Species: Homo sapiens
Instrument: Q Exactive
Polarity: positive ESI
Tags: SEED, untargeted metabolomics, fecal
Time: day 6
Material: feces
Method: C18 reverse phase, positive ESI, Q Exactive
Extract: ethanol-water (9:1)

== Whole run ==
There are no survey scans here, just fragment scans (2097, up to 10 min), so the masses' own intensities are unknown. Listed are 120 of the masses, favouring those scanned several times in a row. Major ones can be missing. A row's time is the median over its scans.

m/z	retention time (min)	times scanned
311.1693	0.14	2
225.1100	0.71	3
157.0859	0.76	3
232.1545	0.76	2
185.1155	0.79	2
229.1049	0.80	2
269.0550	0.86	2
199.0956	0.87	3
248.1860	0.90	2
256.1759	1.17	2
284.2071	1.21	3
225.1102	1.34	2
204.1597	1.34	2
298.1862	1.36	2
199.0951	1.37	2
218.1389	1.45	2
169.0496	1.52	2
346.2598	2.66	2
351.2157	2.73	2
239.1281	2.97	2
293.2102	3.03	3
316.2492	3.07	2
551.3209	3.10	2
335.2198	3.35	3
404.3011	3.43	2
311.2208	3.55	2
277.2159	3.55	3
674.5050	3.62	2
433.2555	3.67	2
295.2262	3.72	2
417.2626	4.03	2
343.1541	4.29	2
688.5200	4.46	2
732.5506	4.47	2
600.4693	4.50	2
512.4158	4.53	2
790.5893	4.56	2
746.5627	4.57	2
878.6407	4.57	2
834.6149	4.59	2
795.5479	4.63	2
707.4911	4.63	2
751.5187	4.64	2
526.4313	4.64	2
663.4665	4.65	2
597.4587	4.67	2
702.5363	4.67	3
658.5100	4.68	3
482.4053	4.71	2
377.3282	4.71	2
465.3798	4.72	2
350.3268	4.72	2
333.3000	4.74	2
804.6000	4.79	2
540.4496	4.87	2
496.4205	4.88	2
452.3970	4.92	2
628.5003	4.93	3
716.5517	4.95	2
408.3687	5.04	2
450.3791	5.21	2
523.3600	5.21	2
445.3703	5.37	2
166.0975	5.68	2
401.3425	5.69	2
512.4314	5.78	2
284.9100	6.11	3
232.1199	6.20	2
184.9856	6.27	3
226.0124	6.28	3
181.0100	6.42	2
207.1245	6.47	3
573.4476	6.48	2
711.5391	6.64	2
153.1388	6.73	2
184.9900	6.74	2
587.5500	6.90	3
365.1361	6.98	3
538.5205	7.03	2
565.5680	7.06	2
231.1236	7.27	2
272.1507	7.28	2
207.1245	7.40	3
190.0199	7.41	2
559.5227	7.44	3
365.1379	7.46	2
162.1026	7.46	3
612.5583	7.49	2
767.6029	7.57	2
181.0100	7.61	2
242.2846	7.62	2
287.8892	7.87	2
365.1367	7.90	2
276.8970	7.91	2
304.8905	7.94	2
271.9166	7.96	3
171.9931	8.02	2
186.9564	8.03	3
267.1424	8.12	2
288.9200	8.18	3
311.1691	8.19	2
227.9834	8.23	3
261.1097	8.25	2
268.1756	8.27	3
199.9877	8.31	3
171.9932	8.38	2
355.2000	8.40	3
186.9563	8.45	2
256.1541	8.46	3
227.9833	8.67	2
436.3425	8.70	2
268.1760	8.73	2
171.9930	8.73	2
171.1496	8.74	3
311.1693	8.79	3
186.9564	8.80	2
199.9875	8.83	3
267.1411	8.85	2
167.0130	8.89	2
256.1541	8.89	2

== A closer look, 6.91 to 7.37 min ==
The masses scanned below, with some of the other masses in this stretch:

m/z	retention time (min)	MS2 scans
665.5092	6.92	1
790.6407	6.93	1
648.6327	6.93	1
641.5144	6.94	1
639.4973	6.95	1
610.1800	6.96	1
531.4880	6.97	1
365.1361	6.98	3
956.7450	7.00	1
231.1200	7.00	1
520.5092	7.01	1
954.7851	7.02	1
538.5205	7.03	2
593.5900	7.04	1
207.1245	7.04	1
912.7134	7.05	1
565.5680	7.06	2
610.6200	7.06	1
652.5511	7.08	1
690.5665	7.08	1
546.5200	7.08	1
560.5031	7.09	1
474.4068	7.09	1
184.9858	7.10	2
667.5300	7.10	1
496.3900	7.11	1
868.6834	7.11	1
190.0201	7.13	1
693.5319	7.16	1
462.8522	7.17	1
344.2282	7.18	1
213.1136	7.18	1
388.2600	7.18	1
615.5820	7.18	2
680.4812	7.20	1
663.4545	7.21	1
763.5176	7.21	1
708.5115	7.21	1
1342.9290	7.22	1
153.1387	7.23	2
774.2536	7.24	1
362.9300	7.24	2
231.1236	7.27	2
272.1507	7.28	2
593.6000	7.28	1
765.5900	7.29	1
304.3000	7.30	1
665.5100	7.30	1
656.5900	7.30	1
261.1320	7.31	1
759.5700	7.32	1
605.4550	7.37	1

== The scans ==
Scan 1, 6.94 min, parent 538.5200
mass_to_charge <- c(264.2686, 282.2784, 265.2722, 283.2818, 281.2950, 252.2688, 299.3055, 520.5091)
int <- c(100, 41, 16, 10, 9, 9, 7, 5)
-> [M+H]+ of Cer 18:1;O2/16:0, C34H67NO3 (rule-based lipid annotation).
Peak formulas, by exact mass:
  252.2688 C17H34N+
  264.2686 C18H34N+
  282.2784 C18H36NO+
  520.5091 C34H66NO2+

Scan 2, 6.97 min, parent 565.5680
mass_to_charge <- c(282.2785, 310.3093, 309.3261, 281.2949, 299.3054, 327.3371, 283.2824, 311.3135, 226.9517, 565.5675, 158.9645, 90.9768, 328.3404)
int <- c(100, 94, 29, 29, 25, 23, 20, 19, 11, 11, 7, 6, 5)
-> [M+H]+ of C36H72N2O2; probably N-[2-(hexadecanoylamino)ethyl]octadecanamide, CCCCCCCCCCCCCCCCCC(=O)NCCNC(=O)CCCCCCCCCCCCCCC or a near isomer. Estimated probability 0.73. Class: Fatty Acyls.
Peak formulas, by exact mass:
  281.2949 C18H37N2+
  282.2785 C18H36NO+
  299.3054 C18H39N2O+
  309.3261 C20H41N2+
  310.3093 C20H40NO+
  327.3371 C20H43N2O+
  565.5675 C36H73N2O2+ (precursor)

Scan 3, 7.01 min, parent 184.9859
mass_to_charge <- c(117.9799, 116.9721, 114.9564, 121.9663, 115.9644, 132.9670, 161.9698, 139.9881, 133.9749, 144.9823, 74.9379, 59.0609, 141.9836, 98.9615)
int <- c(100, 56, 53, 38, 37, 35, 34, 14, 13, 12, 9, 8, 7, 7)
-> Likely inorganic or metal-containing ion. Estimated probability 0.80.

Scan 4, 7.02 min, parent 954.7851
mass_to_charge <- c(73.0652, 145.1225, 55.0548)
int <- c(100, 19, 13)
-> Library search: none. Formula: undetermined. Fragments with one fitting formula: 73.0652 C4H9O+, 55.0548 C4H7+.

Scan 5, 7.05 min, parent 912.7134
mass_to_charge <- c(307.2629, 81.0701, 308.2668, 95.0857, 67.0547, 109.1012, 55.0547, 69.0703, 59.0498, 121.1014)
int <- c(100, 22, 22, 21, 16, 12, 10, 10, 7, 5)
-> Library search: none. Formula: undetermined. Fragments with one fitting formula: 109.1012 C8H13+, 95.0857 C7H11+, 81.0701 C6H9+, 69.0703 C5H9+, 67.0547 C5H7+, 59.0498 C3H7O+, 55.0547 C4H7+.

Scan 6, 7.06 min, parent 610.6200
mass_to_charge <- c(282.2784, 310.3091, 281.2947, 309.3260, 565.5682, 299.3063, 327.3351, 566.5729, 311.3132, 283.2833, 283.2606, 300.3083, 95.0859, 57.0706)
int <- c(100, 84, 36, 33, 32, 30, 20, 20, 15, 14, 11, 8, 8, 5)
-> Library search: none. Formula: undetermined. Fragments with one fitting formula: 95.0859 C7H11+, 57.0706 C4H9+.

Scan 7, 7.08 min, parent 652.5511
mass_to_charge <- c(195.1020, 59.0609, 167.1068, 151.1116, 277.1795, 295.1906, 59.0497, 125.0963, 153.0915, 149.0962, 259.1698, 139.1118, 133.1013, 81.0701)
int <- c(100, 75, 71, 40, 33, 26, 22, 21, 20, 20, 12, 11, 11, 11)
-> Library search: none. Formula: undetermined. Fragments with one fitting formula: 81.0701 C6H9+, 59.0609 C2H7N2+, 59.0497 C3H7O+.

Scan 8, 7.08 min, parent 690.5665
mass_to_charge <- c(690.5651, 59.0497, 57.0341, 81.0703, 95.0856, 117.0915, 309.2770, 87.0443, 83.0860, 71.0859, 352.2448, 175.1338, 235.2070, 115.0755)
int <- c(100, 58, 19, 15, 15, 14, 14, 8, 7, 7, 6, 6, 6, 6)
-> Best ion formula, uncertain: C42H76NO6+. Estimated probability 0.53.
Peak formulas, by exact mass:
  57.0341 C3H5O+
  59.0497 C3H7O+
  71.0859 C5H11+
  81.0703 C6H9+
  83.0860 C6H11+
  87.0443 C4H7O2+
  95.0856 C7H11+
  115.0755 C6H11O2+
  117.0915 C6H13O2+
  175.1338 C9H19O3+
  235.2070 C16H27O+
  690.5651 C42H76NO6+ (precursor)

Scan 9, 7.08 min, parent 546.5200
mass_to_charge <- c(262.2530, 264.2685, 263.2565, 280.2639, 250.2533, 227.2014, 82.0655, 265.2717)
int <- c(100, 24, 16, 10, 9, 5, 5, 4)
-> Tentatively the lipid Cer 36:2;O2 (C36H69NO3, [M+H-H2O]+). Estimated probability 0.61.
Peak formulas, by exact mass:
  82.0655 C5H8N+
  227.2014 C14H27O2+
  250.2533 C17H32N+
  262.2530 C18H32N+
  264.2685 C18H34N+
  280.2639 C18H34NO+

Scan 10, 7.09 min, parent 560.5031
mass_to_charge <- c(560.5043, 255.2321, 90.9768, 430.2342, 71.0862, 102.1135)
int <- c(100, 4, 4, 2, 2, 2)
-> Comes out with scan 1, and the two masses fit one molecule, C34H67NO3, as [M+H]+ there and [M+Na]+ here. The ion is then C34H67NNaO3+.

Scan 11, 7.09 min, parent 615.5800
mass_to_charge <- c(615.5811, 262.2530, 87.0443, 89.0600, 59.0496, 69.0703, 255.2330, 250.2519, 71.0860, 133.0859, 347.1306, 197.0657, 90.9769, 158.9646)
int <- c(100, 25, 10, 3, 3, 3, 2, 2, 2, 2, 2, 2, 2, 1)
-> [M+Na]+ of C38H76N2O2; probably CCCCCCCCCCCCCCCCCC(=O)NCCNC(=O)CCCCCCCCCCCCCCCCC or a near isomer. Estimated probability 0.70. Class: Fatty Acyls. This ion alone may not settle the call.
Peak formulas, by exact mass:
  59.0496 C3H7O+
  69.0703 C5H9+
  71.0860 C5H11+
  87.0443 C4H7O2+
  255.2330 C16H31O2+
  262.2530 C18H32N+
  615.5811 C38H76N2NaO2+ (precursor)

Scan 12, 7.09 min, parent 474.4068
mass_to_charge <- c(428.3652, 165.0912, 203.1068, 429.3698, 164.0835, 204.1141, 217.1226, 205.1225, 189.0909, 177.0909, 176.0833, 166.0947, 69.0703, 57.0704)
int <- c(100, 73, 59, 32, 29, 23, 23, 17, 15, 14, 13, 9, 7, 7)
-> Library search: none. Formula: undetermined. Losses from the precursor: C2H6O to 428.3652. Fragments with one fitting formula: 69.0703 C5H9+, 57.0704 C4H9+.

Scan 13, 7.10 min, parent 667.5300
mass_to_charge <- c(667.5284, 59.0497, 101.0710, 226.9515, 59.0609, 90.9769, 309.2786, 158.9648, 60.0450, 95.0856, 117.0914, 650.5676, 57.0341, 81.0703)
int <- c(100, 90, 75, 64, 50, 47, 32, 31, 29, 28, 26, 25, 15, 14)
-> Best ion formula, uncertain: C43H71O5+. Estimated probability 0.78.
Peak formulas, by exact mass:
  57.0341 C3H5O+
  59.0497 C3H7O+
  81.0703 C6H9+
  95.0856 C7H11+
  117.0914 C6H13O2+
  309.2786 C20H37O2+
  667.5284 C43H71O5+ (precursor)

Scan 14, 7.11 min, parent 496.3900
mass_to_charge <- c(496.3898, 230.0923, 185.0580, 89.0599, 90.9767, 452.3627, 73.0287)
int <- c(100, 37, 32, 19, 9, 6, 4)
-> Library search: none. Tentative formulas, best first: C31H50N3O2+, score 0.16. Fragments with one fitting formula: 89.0599 C4H9O2+, 73.0287 C3H5O2+. Commonly read as 89.0599 (polyethylene glycol unit), though other structures fit.

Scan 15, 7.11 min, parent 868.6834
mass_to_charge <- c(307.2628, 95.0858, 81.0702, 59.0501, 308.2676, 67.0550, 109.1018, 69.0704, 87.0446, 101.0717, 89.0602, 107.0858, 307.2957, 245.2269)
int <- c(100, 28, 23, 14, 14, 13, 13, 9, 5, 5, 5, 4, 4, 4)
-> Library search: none. Formula: undetermined. Fragments with one fitting formula: 109.1018 C8H13+, 95.0858 C7H11+, 87.0446 C4H7O2+, 81.0702 C6H9+, 69.0704 C5H9+, 67.0550 C5H7+, 59.0501 C3H7O+.

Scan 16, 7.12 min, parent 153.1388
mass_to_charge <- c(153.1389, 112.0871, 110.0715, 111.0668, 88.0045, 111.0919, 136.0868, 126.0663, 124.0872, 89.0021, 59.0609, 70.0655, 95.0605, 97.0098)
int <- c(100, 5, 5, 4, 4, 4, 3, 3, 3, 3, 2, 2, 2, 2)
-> Best ion formula, uncertain: C9H17N2+. A better scan would help confirm this.

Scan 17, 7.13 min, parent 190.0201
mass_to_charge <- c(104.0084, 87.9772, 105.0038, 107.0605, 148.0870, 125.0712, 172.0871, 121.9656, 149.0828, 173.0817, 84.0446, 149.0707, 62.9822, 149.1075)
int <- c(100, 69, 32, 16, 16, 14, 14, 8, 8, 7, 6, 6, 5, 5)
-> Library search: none. Formula: undetermined.

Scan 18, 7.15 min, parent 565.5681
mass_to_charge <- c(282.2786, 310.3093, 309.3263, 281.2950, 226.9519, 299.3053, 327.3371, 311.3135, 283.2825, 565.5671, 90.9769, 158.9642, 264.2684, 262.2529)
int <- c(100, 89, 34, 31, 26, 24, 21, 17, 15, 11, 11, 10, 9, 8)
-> [M+H]+ of C36H72N2O2; probably N-[2-(hexadecanoylamino)ethyl]octadecanamide, CCCCCCCCCCCCCCCCCC(=O)NCCNC(=O)CCCCCCCCCCCCCCC or a near isomer. Estimated probability 0.72.
Peak formulas, by exact mass:
  262.2529 C18H32N+
  264.2684 C18H34N+
  281.2950 C18H37N2+
  282.2786 C18H36NO+
  299.3053 C18H39N2O+
  309.3263 C20H41N2+
  310.3093 C20H40NO+
  327.3371 C20H43N2O+
  565.5671 C36H73N2O2+ (precursor)

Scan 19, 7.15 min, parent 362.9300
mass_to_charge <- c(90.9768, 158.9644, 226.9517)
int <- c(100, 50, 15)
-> Likely salt cluster ion. Estimated probability 0.97.

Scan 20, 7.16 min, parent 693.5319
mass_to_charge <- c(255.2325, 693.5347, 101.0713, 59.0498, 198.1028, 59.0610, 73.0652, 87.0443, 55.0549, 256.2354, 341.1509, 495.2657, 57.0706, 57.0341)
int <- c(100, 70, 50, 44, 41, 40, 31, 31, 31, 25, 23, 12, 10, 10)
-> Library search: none. Tentative formulas, best first: C40H74N2O5P+, score 0.08. Fragments with one fitting formula: 101.0713 C4H9N2O+, 87.0443 C4H7O2+, 73.0652 C4H9O+, 59.0610 C2H7N2+, 59.0498 C3H7O+, 57.0706 C4H9+, 57.0341 C3H5O+, 55.0549 C4H7+.

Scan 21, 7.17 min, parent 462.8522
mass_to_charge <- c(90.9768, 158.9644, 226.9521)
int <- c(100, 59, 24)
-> Probably not a sample metabolite as such: salt cluster ion, C4H8O10Cl2Na6K+. Estimated probability 0.87.

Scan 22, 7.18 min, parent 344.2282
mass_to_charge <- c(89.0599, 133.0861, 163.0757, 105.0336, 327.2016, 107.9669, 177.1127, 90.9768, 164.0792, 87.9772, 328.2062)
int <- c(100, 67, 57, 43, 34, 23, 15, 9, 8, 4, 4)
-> [M+NH4]+ of C14H30O8, probably heptaethylene glycol, OCCOCCOCCOCCOCCOCCOCCO. Estimated probability 0.88. Class: Organooxygen compounds.
Peak formulas, by exact mass:
  89.0599 C4H9O2+
  105.0336 C7H5O+
  163.0757 C10H11O2+
  177.1127 C8H17O4+
  327.2016 C14H31O8+
Candidates for C14H30O8 [M+NH4]+, with the chance of each:
  heptaethylene glycol, OCCOCCOCCOCCOCCOCCOCCO: 88%
  none of these: 12%

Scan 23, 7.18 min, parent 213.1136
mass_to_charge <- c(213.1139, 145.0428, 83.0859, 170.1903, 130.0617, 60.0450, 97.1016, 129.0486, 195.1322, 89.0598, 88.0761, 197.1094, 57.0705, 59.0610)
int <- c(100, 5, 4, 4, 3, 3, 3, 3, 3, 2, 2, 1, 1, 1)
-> Best ion formula, uncertain: C12H13N4+. This ion alone may not settle the call.

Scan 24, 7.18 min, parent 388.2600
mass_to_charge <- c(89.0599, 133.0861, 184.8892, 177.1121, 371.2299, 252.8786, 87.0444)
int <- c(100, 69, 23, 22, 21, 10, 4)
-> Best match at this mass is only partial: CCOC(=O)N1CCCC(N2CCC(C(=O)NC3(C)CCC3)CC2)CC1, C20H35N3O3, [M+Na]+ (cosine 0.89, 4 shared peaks). Tentative formulas, best first: C20H39NO4P+, score 0.13. Fragments with one fitting formula: 89.0599 C4H9O2+. Commonly read as 89.0599 (polyethylene glycol unit), though other structures fit.

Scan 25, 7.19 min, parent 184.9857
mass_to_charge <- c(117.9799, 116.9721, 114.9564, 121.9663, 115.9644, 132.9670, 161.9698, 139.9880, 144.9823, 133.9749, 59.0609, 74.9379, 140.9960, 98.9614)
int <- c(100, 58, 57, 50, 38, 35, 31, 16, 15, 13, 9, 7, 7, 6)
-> Likely inorganic or metal-containing ion. Estimated probability 0.80.

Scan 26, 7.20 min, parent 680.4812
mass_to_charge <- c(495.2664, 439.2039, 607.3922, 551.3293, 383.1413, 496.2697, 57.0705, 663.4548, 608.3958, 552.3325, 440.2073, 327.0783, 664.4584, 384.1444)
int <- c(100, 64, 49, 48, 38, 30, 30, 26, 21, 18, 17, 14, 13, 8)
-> [M+NH4]+ of C42H63O4P, probably Tris(2,4-di-tert-butylphenyl)phosphate, CC(C)(C)c1ccc(OP(=O)(Oc2ccc(C(C)(C)C)cc2C(C)(C)C)Oc2ccc(C(C)(C)C)cc2C(C)(C)C)c(C(C)(C)C)c1. Estimated probability 0.86. Class: Organic phosphoric acids and derivatives.
Peak formulas, by exact mass:
  57.0705 C4H9+
  327.0783 C18H16O4P+
  383.1413 C22H24O4P+
  439.2039 C26H32O4P+
  495.2664 C30H40O4P+
  551.3293 C34H48O4P+
  607.3922 C38H56O4P+
  663.4548 C42H64O4P+
  664.4584 C42H65O4P+•
Candidates for C42H63O4P [M+NH4]+, with the chance of each:
  Tris(2,4-di-tert-butylphenyl)phosphate, CC(C)(C)c1ccc(OP(=O)(Oc2ccc(C(C)(C)C)cc2C(C)(C)C)Oc2ccc(C(C)(C)C)cc2C(C)(C)C)c(C(C)(C)C)c1: 86%
  none of these: 14%

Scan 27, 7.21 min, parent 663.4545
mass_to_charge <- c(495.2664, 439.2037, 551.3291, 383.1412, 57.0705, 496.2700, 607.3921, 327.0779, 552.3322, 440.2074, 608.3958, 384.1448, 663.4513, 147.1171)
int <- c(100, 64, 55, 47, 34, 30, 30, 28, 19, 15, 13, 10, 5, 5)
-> Comes out with scan 26, and together they fit one molecule, C42H63O4P, as [M+NH4]+ there and [M+H]+ here. Neutral formula C42H63O4P ([M+H]+); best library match Tris(2,4-di-tert-butylphenyl)phosphate, SMILES CC(C)(C)c1ccc(OP(=O)(Oc2ccc(C(C)(C)C)cc2C(C)(C)C)Oc2ccc(C(C)(C)C)cc2C(C)(C)C)c(C(C)(C)C)c1. Compound class: Organic acids and derivatives / Organic phosphoric acids and derivatives.
Peak formulas, by exact mass:
  327.0779 C18H16O4P+
  383.1412 C22H24O4P+
  439.2037 C26H32O4P+
  495.2664 C30H40O4P+
  551.3291 C34H48O4P+
  607.3921 C38H56O4P+
  663.4513 C42H64O4P+ (precursor)

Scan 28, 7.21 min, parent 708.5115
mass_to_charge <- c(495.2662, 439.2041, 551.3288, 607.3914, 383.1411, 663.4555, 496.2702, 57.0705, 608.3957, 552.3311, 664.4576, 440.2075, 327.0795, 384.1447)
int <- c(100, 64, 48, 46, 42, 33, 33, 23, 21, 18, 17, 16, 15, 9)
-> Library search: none. Tentative formulas, best first: C37H76NO7P2+, score 0.12. Losses from the precursor: C2H7N to 663.4555. Fragments with one fitting formula: 57.0705 C4H9+.

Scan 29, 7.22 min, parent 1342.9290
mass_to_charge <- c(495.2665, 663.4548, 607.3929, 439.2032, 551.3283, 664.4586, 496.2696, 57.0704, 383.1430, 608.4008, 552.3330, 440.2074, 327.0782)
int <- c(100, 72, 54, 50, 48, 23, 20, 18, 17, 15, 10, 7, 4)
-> Appears at about the same time as scan 26, and the two masses fit one molecule, C42H63O4P, as [M+NH4]+ there and [2M+NH4]+ here. That would make the ion C84H130NO8P2+.

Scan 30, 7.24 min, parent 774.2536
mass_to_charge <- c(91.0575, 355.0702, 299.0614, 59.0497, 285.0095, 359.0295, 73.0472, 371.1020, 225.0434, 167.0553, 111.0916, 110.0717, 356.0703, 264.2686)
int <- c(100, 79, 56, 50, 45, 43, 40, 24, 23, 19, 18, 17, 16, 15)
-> Likely siloxane background ion. Estimated probability 0.95.

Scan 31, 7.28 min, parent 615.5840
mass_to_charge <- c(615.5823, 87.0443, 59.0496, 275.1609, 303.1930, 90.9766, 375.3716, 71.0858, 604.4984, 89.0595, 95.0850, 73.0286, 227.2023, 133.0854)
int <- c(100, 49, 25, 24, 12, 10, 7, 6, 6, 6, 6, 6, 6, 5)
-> Likely inorganic or metal-containing ion. A better scan would help confirm this. Estimated probability 0.71.

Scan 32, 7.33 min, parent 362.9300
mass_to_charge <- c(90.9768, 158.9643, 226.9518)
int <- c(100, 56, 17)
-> Likely salt cluster ion. Estimated probability 0.97.

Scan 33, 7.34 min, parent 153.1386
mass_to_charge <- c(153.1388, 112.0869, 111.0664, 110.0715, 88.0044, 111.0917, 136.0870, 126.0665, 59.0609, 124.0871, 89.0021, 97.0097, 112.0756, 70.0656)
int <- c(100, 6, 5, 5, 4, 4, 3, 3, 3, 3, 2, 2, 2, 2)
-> Best ion formula, uncertain: C9H17N2+. A better scan would help confirm this.

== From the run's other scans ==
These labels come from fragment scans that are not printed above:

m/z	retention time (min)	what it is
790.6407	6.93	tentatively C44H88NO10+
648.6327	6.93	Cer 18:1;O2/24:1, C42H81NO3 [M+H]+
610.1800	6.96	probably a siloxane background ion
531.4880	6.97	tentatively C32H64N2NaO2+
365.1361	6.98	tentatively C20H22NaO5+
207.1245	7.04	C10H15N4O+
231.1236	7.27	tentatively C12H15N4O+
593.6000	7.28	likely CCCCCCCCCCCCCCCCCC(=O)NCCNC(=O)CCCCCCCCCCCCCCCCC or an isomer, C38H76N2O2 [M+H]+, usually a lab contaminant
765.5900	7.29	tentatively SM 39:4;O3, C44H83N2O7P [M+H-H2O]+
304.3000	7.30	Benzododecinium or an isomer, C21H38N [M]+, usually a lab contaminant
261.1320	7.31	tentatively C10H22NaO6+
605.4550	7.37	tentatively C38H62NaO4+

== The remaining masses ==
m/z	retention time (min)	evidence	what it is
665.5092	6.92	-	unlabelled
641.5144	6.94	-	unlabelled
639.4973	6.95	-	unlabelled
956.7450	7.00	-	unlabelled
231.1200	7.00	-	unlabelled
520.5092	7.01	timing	probably [M+H-H2O]+ of the molecule that gives 538.5205 (Cer 18:1;O2/16:0)
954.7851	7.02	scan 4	unlabelled
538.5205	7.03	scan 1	Cer 18:1;O2/16:0, C34H67NO3 [M+H]+
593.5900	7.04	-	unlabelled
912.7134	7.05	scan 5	unlabelled
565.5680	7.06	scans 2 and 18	likely N-[2-(hexadecanoylamino)ethyl]octadecanamide or an isomer, C36H72N2O2 [M+H]+, usually a lab contaminant
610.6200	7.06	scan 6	unlabelled
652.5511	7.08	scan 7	unlabelled
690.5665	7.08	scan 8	tentatively C42H76NO6+
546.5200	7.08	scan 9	tentatively Cer 36:2;O2, C36H69NO3 [M+H-H2O]+
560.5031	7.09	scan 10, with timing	probably [M+Na]+ of the molecule that gives 538.5205 (Cer 18:1;O2/16:0)
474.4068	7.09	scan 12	unlabelled
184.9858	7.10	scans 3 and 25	probably an inorganic or metal-containing ion
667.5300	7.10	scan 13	tentatively C43H71O5+
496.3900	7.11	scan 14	unlabelled
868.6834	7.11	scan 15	unlabelled
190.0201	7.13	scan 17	unlabelled
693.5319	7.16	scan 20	unlabelled
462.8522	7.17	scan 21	probably a salt cluster ion
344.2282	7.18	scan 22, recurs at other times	likely heptaethylene glycol, C14H30O8 [M+NH4]+, usually a lab contaminant (perhaps background, or a peak's tail)
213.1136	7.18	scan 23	tentatively C12H13N4+
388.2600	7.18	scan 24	unlabelled
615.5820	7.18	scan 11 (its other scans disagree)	likely CCCCCCCCCCCCCCCCCC(=O)NCCNC(=O)CCCCCCCCCCCCCCCCC or an isomer, C38H76N2O2 [M+Na]+, usually a lab contaminant
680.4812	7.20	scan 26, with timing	probably [M+NH4]+ of the molecule that gives 663.4545 (putatively Tris(2,4-di-tert-butylphenyl)phosphate), usually a lab contaminant
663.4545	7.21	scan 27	putatively Tris(2,4-di-tert-butylphenyl)phosphate, C42H63O4P [M+H]+, usually a lab contaminant
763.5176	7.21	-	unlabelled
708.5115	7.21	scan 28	unlabelled
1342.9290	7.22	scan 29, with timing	probably [2M+NH4]+ of the molecule that gives 663.4545 (putatively Tris(2,4-di-tert-butylphenyl)phosphate), usually a lab contaminant
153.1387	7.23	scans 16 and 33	tentatively C9H17N2+
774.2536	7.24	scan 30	probably a siloxane background ion
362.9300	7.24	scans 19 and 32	probably a salt cluster ion
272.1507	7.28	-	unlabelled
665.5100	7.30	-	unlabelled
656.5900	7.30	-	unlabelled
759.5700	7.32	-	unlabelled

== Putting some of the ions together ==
- At 7.03 min, 3 masses probably come from one molecule, Cer 18:1;O2/16:0 (C34H67NO3): 538.5205 [M+H]+, 560.5031 [M+Na]+ and 520.5092 [M+H-H2O]+.
- At 7.21 min, 3 masses probably come from one molecule, putatively Tris(2,4-di-tert-butylphenyl)phosphate (C42H63O4P), usually a lab contaminant: 663.4545 [M+H]+, 680.4812 [M+NH4]+ and 1342.9290 [2M+NH4]+.